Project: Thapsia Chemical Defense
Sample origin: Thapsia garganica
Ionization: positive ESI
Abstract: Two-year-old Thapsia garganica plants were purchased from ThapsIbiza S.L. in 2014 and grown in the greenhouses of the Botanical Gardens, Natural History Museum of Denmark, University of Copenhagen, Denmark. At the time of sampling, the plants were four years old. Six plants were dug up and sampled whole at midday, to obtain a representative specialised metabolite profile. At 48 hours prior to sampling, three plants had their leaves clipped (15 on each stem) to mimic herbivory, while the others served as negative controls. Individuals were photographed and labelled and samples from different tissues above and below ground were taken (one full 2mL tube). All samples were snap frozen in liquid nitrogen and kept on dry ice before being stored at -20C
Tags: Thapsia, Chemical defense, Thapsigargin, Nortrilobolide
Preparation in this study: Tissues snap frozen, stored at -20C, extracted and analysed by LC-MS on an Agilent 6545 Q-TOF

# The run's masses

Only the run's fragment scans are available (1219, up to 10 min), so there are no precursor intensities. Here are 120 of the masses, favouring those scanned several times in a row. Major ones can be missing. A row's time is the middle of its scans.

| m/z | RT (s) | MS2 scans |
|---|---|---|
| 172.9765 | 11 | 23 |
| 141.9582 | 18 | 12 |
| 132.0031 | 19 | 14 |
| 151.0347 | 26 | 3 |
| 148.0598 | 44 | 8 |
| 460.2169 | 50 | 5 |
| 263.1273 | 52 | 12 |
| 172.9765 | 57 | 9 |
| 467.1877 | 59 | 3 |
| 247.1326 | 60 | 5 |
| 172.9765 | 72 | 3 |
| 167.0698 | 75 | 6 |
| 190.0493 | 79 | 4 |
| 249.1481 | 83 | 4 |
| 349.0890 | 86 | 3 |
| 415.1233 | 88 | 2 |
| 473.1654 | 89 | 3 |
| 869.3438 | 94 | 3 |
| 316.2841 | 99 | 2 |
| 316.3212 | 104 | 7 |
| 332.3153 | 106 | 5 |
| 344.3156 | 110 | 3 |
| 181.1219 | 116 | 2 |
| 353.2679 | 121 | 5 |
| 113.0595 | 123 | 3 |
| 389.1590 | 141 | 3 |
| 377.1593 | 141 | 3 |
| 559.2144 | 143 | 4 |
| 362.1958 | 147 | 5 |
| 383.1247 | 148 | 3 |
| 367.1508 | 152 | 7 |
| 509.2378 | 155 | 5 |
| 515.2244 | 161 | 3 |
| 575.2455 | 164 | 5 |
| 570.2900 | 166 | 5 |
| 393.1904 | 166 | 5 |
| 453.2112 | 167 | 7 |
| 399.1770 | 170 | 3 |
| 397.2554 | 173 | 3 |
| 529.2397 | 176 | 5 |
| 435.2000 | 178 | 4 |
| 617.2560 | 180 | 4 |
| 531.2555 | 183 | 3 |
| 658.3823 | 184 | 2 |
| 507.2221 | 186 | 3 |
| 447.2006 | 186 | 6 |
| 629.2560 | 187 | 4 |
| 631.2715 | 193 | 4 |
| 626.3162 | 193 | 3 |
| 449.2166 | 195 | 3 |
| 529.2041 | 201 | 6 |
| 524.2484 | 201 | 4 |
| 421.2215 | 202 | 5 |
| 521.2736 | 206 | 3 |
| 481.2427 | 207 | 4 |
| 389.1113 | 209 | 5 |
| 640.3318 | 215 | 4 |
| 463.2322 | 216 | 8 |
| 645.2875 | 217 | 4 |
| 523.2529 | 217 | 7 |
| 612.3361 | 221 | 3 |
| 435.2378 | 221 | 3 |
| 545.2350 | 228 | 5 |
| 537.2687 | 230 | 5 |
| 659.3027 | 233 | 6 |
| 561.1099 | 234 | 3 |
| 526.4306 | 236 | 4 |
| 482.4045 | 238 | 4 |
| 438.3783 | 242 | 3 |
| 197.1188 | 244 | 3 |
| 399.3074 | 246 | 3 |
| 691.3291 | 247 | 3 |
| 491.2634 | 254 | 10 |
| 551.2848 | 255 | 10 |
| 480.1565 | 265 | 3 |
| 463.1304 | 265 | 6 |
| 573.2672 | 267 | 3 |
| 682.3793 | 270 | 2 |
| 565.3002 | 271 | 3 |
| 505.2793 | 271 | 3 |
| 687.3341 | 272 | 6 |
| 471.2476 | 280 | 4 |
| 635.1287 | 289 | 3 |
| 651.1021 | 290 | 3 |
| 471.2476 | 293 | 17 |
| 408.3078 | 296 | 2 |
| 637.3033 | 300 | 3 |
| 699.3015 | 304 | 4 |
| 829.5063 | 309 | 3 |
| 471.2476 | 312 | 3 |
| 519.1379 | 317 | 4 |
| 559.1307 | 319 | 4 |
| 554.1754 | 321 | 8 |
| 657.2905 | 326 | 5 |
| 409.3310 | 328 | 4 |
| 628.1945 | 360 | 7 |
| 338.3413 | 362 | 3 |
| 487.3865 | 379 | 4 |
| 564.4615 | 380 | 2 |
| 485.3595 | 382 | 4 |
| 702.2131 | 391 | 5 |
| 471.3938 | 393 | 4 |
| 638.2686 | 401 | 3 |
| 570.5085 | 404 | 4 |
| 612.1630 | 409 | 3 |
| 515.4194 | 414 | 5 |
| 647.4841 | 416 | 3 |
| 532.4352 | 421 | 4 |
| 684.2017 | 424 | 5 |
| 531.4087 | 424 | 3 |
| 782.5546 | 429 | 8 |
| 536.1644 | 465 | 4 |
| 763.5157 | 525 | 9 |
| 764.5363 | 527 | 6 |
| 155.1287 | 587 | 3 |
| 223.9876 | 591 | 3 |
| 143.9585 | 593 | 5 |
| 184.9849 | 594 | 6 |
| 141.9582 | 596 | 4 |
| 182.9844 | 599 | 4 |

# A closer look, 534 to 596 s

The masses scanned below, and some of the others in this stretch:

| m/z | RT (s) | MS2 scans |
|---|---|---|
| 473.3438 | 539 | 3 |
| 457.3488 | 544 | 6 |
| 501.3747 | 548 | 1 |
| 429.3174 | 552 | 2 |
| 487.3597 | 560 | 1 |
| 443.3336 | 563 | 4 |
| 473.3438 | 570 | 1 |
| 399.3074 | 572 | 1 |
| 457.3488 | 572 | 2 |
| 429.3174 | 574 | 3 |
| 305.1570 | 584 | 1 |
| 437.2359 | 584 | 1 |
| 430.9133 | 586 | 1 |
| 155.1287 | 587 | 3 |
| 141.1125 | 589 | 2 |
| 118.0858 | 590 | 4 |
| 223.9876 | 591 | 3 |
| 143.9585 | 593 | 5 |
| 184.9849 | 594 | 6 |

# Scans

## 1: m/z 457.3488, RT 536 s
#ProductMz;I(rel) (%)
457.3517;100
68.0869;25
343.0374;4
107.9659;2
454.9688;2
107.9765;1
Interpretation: Tentative composition C24H50NaO6+. This scan alone may not settle the call.

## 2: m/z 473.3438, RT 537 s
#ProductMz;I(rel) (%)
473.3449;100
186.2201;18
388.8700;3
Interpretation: Tentative composition C24H50NaO7+. This scan alone may not settle the call.

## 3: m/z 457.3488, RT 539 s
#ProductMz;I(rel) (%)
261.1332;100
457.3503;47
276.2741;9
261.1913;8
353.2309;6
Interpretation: Tentative composition C24H50NaO6+. This scan alone may not settle the call.

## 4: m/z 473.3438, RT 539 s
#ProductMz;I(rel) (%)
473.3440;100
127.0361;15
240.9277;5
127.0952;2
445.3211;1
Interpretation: [M+Na]+ of C24H50O7; a weak lead is Hexaethylene glycol monododecyl ether, CCCCCCCCCCCCOCCOCCOCCOCCOCCOCCO or something close to it. This scan alone may not settle the call.
Annotated peaks: 127.0361 C4H8NaO3+ | 473.3440 precursor

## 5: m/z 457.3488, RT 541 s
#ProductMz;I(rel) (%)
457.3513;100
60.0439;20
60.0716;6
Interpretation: Tentative composition C24H50NaO6+. This scan alone may not settle the call.

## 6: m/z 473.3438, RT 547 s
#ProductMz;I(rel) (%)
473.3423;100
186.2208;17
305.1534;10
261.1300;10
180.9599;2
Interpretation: Tentative composition C24H50NaO7+. This scan alone may not settle the call.

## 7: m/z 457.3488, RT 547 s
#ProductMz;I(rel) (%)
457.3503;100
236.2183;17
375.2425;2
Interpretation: Tentative composition C24H50NaO6+. This scan alone may not settle the call.

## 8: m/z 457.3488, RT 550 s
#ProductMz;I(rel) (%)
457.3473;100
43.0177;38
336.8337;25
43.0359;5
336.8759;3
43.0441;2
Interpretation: Tentative composition C24H50NaO6+. This scan alone may not settle the call.
Annotated peaks: 43.0177 C2H3O+ | 457.3473 precursor
Structure candidates for C24H50O6 [M+Na]+, most likely first: CCCCCCCCCCCCCCOCCOCCOCCOCCOCCO: 0.16 | something else: 0.84

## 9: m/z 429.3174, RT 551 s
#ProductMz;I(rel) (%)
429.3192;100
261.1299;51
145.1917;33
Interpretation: Tentative composition C22H46NaO6+. This scan alone may not settle the call.
Annotated peaks: 261.1299 C10H22NaO6+ | 429.3192 precursor

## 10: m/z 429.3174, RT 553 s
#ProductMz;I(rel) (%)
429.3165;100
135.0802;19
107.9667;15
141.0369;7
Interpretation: Tentative composition C22H46NaO6+. This scan alone may not settle the call.

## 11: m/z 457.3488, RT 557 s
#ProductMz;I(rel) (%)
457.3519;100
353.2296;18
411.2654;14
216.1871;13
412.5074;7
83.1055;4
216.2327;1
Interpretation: Tentative composition C24H50NaO6+. This scan alone may not settle the call.

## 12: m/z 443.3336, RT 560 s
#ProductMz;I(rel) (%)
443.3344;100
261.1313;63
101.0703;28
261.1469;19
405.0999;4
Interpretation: Tentative composition C23H48NaO6+. This scan alone may not settle the call.
Annotated peaks: 261.1313 C10H22NaO6+ | 443.3344 precursor
Structure candidates for C23H48O6 [M+Na]+, most likely first: 2-[2-[2-[2-(2-tridecoxyethoxy)ethoxy]ethoxy]ethoxy]ethanol, CCCCCCCCCCCCCOCCOCCOCCOCCOCCO: 0.21 | CCCCCCCCC(CCCC)OCCOCCOCCOCCOCCO: 0.05 | CCCCCCCC(CCCCC)OCCOCCOCCOCCOCCO: 0.04 | CCCCCCCCCC(CCC)OCCOCCOCCOCCOCCO: 0.03 | something else: 0.67

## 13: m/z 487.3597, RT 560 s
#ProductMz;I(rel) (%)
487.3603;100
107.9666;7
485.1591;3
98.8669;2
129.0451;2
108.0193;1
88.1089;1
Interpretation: Tentative composition C25H52NaO7+. This scan alone may not settle the call.

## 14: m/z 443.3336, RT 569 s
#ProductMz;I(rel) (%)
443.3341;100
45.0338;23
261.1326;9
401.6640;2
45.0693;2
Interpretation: Tentative composition C23H48NaO6+. This scan alone may not settle the call.
Annotated peaks: 45.0338 C2H5O+ | 45.0693 C3H9+ | 443.3341 precursor
Structure candidates for C23H48O6 [M+Na]+, most likely first: CCCCCCCCC(CCCC)OCCOCCOCCOCCOCCO: 0.19 | 2-[2-[2-[2-(2-tridecoxyethoxy)ethoxy]ethoxy]ethoxy]ethanol, CCCCCCCCCCCCCOCCOCCOCCOCCOCCO: 0.07 | CCCCCCCC(CCCCC)OCCOCCOCCOCCOCCO: 0.06 | CC(C)CCCCCCCCCCOCCOCCOCCOCCOCCO: 0.03 | CCCCCCCCCC(CCC)OCCOCCOCCOCCOCCO: 0.03 | something else: 0.62

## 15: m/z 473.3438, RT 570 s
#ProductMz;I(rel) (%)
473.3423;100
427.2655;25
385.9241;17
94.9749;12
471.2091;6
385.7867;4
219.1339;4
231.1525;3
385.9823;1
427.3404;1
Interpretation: Tentative composition C24H50NaO7+. This scan alone may not settle the call.

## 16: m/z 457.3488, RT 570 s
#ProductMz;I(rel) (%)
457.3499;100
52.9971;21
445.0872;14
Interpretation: Tentative composition C24H50NaO6+. This scan alone may not settle the call.

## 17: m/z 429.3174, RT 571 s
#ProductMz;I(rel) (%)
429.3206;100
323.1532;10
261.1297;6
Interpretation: Tentative composition C22H46NaO6+. This scan alone may not settle the call.

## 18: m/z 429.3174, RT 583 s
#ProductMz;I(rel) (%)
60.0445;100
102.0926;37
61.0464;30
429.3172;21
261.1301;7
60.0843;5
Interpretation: Tentative composition C22H46NaO6+. This scan alone may not settle the call. Much of the strong signal is not assigned to this ion.

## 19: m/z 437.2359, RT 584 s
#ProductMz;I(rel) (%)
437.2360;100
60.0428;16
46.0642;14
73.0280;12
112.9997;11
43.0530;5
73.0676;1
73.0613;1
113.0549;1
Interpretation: Small ions: 73.0280 C3H5O2+, 46.0642 C2H8N+, 43.0530 C3H7+. No formula scored well. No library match.

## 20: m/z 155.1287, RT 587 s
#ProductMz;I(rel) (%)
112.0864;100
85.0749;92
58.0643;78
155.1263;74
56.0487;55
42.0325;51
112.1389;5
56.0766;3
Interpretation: Formula candidates: C7H15N4+, score 0.73. The first would be C7H14N4 as [M+H]+. Assuming C7H15N4+: fragment formulas: 112.0864 C5H10N3+, 85.0749 C4H9N2+, 58.0643 C3H8N+, 56.0487 C3H6N+. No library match.

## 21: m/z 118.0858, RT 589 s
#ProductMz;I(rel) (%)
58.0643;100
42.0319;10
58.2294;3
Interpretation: Ion formula C5H12NO2+; adduct and structure open. This scan alone may not settle the call.
Annotated peaks: 58.0643 C3H8N+ (loss of C2H4O2)

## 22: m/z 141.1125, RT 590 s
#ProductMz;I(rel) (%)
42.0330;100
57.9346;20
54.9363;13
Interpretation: Tentatively Methenamine, C1N2CN3CN1CN(C2)C3 (C6H12N4, [M+H]+). This scan alone may not settle the call.
Annotated peaks: 42.0330 C2H4N+ (loss of C4H9N3)
Structure candidates for C6H12N4 [M+H]+, most likely first: Methenamine, C1N2CN3CN1CN(C2)C3: 0.58 | 1,3,5-triazatricyclo[3.3.1.03,7]nonan-7-amine, NC12CN3CN(CN1C3)C2: 0.07 | N,N-dimethyl-1-(2-methyl-1,2,4-triazol-3-yl)methanamine, CN(C)Cc1ncnn1C: 0.03 | something else: 0.32

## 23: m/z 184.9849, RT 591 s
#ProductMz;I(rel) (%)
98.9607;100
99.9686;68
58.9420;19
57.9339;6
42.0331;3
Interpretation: Likely inorganic or metal-containing ion.

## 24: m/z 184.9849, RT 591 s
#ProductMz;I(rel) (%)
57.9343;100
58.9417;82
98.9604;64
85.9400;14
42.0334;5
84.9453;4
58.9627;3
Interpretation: Likely inorganic or metal-containing ion.

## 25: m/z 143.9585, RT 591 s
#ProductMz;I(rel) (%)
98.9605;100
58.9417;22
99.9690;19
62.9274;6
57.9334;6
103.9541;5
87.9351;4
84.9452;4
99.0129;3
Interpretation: Likely inorganic or metal-containing ion.

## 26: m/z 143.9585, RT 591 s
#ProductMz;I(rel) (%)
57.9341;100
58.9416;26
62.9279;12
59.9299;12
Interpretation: Likely inorganic or metal-containing ion.

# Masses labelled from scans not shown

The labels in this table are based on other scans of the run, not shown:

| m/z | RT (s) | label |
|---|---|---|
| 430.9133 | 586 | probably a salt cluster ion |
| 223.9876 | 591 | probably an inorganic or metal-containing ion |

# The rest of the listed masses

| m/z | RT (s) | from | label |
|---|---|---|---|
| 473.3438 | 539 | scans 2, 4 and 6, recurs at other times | tentatively Hexaethylene glycol monododecyl ether or an isomer, C24H50O7 [M+Na]+, usually a lab contaminant (perhaps background, or a peak's tail) |
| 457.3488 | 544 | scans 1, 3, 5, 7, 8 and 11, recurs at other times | tentatively C24H50NaO6+ (perhaps background, or a peak's tail) |
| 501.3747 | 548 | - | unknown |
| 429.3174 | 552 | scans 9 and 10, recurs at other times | tentatively C22H46NaO6+ (perhaps background, or a peak's tail) |
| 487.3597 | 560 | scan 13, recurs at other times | tentatively C25H52NaO7+ (perhaps background, or a peak's tail) |
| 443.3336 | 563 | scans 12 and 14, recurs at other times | tentatively C23H48NaO6+ (perhaps background, or a peak's tail) |
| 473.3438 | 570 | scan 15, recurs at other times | tentatively C24H50NaO7+ (perhaps background, or a peak's tail) |
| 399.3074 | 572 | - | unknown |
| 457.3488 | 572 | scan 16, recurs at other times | tentatively C24H50NaO6+ (perhaps background, or a peak's tail) |
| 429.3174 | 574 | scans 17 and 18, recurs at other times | tentatively C22H46NaO6+ (perhaps background, or a peak's tail) |
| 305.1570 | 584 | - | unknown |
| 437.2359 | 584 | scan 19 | unknown |
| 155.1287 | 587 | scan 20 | unknown |
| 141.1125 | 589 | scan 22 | tentatively Methenamine, C6H12N4 [M+H]+, usually a lab contaminant |
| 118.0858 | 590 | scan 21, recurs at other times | probably C5H12NO2+ (perhaps background, or a peak's tail) |
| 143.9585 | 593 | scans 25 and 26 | probably an inorganic or metal-containing ion |
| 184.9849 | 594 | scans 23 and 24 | probably an inorganic or metal-containing ion |